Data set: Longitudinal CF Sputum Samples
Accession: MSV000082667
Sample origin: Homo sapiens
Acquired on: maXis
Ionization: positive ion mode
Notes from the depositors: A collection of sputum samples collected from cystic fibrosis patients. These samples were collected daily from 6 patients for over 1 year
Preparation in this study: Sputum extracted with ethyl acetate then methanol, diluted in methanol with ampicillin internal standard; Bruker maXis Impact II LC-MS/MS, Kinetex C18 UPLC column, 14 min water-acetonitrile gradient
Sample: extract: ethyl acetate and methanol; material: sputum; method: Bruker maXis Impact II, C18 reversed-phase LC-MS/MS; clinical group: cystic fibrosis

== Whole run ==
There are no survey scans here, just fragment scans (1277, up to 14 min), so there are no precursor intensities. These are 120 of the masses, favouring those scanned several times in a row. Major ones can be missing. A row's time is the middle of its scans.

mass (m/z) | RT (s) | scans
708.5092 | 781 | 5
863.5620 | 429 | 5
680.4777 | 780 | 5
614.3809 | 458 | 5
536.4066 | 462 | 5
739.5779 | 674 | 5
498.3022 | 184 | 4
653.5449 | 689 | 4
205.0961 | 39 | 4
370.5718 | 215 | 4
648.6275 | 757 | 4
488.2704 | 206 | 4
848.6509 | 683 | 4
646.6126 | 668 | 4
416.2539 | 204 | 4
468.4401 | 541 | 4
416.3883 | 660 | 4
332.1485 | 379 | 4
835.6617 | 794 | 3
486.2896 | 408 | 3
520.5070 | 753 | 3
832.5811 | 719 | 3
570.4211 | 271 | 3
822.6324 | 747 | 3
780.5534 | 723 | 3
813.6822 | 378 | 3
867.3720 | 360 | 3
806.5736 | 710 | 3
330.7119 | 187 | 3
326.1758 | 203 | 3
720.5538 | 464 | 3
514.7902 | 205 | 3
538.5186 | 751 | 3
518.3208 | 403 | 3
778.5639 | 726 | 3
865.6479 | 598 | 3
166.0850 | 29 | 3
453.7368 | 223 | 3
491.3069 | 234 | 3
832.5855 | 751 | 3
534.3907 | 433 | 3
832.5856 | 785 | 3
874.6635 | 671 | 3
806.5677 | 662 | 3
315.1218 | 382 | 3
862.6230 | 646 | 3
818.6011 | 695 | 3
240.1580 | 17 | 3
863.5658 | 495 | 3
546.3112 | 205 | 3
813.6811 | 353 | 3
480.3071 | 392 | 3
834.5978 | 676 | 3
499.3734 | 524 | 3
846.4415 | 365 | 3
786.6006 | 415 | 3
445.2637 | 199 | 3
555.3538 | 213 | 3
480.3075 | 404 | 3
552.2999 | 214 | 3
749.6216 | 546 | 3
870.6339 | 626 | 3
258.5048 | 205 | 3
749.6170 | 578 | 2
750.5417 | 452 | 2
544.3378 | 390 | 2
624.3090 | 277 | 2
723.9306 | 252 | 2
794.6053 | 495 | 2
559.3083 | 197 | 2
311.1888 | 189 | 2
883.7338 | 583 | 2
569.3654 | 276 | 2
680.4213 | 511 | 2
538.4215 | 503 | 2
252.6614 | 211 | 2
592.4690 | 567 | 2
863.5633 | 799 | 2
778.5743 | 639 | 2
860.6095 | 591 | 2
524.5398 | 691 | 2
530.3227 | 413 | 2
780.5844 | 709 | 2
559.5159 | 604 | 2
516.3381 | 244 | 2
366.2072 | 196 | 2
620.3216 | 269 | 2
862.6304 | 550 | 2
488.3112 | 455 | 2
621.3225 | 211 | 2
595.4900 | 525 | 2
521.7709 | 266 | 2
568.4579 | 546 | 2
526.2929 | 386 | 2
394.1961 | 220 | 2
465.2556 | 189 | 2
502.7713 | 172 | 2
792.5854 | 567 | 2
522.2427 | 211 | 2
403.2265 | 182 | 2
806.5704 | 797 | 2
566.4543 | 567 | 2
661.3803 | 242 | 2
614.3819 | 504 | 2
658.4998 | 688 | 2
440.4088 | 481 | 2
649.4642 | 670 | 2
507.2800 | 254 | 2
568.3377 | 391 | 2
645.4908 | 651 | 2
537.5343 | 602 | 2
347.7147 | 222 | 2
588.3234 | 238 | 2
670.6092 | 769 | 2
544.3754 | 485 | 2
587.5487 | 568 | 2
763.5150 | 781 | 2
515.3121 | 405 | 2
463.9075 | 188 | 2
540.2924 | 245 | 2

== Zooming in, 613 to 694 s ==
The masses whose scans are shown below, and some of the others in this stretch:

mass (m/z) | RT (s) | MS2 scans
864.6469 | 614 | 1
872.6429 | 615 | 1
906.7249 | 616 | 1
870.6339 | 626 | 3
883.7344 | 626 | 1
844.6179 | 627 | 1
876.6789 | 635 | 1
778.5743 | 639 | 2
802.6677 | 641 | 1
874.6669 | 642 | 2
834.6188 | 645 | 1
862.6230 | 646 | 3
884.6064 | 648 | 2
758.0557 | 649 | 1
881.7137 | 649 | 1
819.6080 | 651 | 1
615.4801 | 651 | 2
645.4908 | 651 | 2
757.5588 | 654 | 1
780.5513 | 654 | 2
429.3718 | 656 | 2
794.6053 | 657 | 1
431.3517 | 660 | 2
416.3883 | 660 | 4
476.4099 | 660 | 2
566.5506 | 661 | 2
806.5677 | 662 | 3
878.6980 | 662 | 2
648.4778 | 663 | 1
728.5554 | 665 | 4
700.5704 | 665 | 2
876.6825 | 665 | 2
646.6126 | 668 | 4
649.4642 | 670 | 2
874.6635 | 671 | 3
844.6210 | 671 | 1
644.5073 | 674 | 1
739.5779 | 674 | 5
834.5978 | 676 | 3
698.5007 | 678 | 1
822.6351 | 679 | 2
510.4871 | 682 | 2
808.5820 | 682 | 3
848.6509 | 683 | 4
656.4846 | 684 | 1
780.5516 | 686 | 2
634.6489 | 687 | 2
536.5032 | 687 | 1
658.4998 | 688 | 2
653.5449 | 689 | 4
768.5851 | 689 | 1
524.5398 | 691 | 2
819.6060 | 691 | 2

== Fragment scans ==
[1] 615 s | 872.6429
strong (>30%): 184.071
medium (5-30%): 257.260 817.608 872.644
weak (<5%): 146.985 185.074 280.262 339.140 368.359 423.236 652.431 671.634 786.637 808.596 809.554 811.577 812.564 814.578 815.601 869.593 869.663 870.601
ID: Ion formula probably C50H92NNaO7P+. This ion alone may not settle the call.
Assigned peaks: 817.608 C49H86O7P+; 872.644 precursor

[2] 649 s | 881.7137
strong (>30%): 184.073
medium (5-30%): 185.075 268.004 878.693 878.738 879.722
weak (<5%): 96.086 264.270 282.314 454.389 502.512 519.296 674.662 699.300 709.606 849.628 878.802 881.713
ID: Ion formula probably C51H98N2O7P+. A better scan would help confirm this.

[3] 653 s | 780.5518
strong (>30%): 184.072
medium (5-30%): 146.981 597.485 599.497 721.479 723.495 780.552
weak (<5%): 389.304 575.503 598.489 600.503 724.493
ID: Ion formula probably C42H80NNaO8P+.
Assigned peaks: 146.981 C2H5NaO4P+; 597.485 C39H65O4+; 780.552 precursor

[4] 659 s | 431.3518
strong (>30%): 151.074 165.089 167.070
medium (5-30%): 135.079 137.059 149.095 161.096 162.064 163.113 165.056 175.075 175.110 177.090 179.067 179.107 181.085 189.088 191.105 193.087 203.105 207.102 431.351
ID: Ion formula probably C28H47O3+. A better scan would help confirm this.

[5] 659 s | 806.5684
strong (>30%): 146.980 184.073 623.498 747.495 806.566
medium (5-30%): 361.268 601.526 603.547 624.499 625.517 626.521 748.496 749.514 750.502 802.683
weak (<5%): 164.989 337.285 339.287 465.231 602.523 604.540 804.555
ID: Likely formula C46H80NO8P ([M+H]+, ion C46H81NO8P+).
Assigned peaks: 601.526 C36H74O4P+; 603.547 C43H71O+; 748.496 C43H73O8P+•; 750.502 C42H73NO8P+; 806.566 precursor

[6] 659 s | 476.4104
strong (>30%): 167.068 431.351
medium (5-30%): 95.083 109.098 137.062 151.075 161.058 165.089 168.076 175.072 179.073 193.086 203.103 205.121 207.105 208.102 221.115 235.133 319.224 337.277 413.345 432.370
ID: Ion formula probably C30H54NO3+. A better scan would help confirm this.
Assigned peaks: 151.075 C9H11O2+; 161.058 C10H9O2+; 165.089 C10H13O2+; 167.068 C9H11O3+; 205.121 C13H17O2+; 221.115 C13H17O3+; 319.224 C20H31O3+; 431.351 C28H47O3+

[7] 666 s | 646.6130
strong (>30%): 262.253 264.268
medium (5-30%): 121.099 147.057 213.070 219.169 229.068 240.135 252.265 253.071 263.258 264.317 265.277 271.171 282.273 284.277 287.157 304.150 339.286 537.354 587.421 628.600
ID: Likely the lipid Cer 42:3;O2 (C42H79NO3, [M+H]+).

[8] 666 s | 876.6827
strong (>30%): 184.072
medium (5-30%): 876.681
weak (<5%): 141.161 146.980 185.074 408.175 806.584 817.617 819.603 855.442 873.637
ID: Likely formula C52H94NO7P ([M+H]+, ion C52H95NO7P+).

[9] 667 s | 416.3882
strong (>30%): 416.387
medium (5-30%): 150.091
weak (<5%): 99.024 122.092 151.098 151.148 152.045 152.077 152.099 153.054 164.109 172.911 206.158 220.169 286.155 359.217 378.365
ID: Ion formula probably C28H50NO+. A better scan would help confirm this.
Assigned peaks: 150.091 C9H12NO+; 151.098 C9H13NO+•; 220.169 C14H22NO+; 416.387 precursor

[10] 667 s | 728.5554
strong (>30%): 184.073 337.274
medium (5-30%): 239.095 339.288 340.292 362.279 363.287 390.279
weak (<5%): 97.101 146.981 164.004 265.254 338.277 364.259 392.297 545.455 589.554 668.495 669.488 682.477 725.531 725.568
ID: Ion formula C41H79NO7P+; adduct and structure open. Class: Glycerophospholipids. A better scan would help confirm this.
Assigned peaks: 337.274 C24H35N+•; 339.288 C21H39O3+; 363.287 C23H39O3+; 589.554 C39H73O3+

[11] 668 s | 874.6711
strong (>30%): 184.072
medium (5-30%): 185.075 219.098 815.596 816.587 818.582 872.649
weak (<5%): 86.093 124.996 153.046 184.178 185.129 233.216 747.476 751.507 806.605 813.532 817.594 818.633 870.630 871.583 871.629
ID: Likely the lipid PC O-44:7 (C52H92NO7P, [M+H]+). A better scan would help confirm this.
Assigned peaks: 816.587 C48H83NO7P+

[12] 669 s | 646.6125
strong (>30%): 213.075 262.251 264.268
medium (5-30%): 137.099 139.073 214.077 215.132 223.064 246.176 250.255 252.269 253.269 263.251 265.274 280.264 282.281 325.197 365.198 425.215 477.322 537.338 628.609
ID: Ion formula C42H80NO3+; adduct and structure open.

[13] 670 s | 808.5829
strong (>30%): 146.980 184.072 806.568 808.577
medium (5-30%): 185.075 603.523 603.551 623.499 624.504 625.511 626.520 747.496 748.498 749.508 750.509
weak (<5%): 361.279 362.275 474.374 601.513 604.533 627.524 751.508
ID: Ion formula probably C44H84NNaO8P+. Class: Glycerophospholipids.
Assigned peaks: 146.980 C2H5NaO4P+; 749.508 C41H75NaO8P+; 808.577 precursor

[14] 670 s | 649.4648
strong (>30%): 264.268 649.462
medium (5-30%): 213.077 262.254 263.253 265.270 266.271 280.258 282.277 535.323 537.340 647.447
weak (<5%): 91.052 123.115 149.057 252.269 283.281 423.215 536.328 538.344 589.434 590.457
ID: Ion formula probably C38H65O8+. A better scan would help confirm this.

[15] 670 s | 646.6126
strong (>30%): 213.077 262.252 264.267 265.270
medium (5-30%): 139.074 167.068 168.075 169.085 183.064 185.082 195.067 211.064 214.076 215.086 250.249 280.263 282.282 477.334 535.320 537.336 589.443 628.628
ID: Likely the lipid Cer 42:3;O2 (C42H79NO3, [M+H]+).

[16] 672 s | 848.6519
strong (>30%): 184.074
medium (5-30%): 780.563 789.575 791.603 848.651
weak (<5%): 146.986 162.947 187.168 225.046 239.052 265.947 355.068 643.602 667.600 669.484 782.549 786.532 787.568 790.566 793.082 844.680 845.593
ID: Likely formula C50H90NO7P ([M+H]+, ion C50H91NO7P+).
Assigned peaks: 789.575 C47H82O7P+; 790.566 C46H81NO7P+; 848.651 precursor

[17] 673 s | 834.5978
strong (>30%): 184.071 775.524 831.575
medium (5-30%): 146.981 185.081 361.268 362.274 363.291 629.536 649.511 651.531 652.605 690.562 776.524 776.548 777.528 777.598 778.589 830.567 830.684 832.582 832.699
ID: Likely the lipid PC 40:6 (C48H84NO8P, [M+H]+).
Assigned peaks: 775.524 C45H76O8P+; 776.548 C45H79NO7P+

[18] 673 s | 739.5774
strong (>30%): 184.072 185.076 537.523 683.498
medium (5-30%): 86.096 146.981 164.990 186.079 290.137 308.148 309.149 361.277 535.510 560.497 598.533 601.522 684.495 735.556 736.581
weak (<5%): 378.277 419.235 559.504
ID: Ion formula probably C42H80N2O6P+. A better scan would help confirm this.

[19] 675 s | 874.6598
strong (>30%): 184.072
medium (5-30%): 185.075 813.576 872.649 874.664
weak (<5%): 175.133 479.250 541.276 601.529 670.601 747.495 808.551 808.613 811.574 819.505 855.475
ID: Ion formula probably C50H94NNaO7P+. This ion alone may not settle the call.

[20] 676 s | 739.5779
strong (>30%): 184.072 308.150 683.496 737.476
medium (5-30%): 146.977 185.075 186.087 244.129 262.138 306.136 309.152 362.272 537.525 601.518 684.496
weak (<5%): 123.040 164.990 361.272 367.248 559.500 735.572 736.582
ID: Ion formula probably C42H80N2O6P+. A better scan would help confirm this.

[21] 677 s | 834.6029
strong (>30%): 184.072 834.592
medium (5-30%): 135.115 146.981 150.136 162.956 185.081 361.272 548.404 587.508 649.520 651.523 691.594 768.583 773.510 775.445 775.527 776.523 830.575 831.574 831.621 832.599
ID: Likely the lipid PC 40:6 (C48H84NO8P, [M+H]+). A better scan would help confirm this.
Assigned peaks: 185.081 C12H11NO+•; 361.272 C23H37O3+; 548.404 C29H59NO6P+; 691.594 C47H79O3+; 768.583 C44H83NO7P+; 834.592 precursor

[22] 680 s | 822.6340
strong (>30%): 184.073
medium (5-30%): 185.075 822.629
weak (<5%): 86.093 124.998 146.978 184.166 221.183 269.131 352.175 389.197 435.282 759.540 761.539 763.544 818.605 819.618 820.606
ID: Likely the lipid PC O-40:5 (C48H88NO7P, [M+H]+). A better scan would help confirm this.

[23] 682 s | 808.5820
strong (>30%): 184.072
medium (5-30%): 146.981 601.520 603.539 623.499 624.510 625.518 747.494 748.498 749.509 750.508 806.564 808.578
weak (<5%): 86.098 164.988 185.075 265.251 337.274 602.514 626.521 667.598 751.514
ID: Likely formula C46H82NO8P ([M+H]+, ion C46H83NO8P+). Class: Glycerophospholipids. A better scan would help confirm this.
Assigned peaks: 749.509 C43H74O8P+; 808.578 precursor

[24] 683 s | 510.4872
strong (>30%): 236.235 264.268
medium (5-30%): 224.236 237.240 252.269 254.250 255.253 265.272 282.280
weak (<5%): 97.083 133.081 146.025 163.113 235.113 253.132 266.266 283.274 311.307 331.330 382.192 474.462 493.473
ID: A weak lead: Cer 32:1;O2, C32H63NO3, [M+H]+. A better scan would help confirm this.
Assigned peaks: 224.236 C15H30N+; 236.235 C16H30N+; 264.268 C18H34N+; 474.462 C32H60NO+

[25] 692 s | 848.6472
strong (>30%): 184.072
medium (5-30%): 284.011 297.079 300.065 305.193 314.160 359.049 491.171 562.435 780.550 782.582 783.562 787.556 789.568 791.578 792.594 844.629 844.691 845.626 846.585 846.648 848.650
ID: A weak lead: PC O-42:6, C50H90NO7P, [M+H]+. A better scan would help confirm this.
Assigned peaks: 562.435 C34H61NO3P+; 782.582 C48H81NO5P+; 792.594 C47H85O7P+•; 848.650 precursor

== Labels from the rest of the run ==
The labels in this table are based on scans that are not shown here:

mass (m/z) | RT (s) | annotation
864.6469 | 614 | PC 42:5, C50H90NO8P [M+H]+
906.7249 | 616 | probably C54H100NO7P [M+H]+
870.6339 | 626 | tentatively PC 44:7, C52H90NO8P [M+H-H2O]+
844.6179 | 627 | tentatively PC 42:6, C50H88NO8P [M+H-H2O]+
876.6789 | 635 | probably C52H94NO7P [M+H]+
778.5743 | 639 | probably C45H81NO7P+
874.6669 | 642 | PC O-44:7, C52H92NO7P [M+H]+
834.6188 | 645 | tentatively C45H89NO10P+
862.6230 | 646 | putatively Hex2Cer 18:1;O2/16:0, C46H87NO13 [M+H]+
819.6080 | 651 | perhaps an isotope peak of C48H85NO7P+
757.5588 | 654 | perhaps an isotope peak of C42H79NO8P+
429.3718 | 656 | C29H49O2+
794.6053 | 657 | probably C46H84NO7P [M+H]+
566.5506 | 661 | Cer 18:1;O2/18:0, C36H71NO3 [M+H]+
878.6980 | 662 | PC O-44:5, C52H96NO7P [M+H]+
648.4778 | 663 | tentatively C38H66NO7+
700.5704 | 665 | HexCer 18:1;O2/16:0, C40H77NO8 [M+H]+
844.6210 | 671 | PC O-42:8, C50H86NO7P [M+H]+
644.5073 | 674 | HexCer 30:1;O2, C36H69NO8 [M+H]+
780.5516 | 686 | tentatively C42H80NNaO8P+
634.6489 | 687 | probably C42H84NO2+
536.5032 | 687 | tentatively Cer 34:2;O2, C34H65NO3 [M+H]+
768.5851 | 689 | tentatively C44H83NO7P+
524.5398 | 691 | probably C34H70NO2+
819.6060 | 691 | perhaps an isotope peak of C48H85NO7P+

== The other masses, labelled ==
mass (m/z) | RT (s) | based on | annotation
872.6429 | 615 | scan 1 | tentatively C50H92NNaO7P+
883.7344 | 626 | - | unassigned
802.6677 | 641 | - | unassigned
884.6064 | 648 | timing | probably [M+Na]+ of the molecule that gives 862.6230 (putatively Hex2Cer 18:1;O2/16:0)
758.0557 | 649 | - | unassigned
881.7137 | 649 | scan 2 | tentatively C51H98N2O7P+
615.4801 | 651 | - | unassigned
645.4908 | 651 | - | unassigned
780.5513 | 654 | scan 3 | tentatively C42H80NNaO8P+
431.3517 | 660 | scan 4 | tentatively C28H47O3+
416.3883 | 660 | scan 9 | tentatively C28H50NO+
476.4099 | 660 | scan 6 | tentatively C30H54NO3+
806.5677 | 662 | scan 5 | probably C46H80NO8P [M+H]+
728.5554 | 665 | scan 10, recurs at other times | probably C41H79NO7P+ (perhaps background, or a peak's tail)
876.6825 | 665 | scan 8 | probably C52H94NO7P [M+H]+
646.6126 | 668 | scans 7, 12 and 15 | likely Cer 42:3;O2, C42H79NO3 [M+H]+
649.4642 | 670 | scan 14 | tentatively C38H65O8+
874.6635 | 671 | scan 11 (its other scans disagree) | likely PC O-44:7, C52H92NO7P [M+H]+
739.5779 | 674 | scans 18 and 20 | tentatively C42H80N2O6P+
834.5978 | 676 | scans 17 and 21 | likely PC 40:6, C48H84NO8P [M+H]+
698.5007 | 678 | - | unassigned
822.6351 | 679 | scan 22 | likely PC O-40:5, C48H88NO7P [M+H]+
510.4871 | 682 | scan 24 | tentatively Cer 32:1;O2, C32H63NO3 [M+H]+
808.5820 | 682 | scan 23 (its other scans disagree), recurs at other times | probably C46H82NO8P [M+H]+ (perhaps background, or a peak's tail)
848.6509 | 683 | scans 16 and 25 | tentatively PC O-42:6, C50H90NO7P [M+H]+
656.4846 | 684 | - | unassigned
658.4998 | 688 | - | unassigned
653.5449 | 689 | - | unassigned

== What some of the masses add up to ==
- At 646 s, 2 masses probably come from one molecule, putatively Hex2Cer 18:1;O2/16:0 (C46H87NO13): 862.6230 [M+H]+ and 884.6064 [M+Na]+.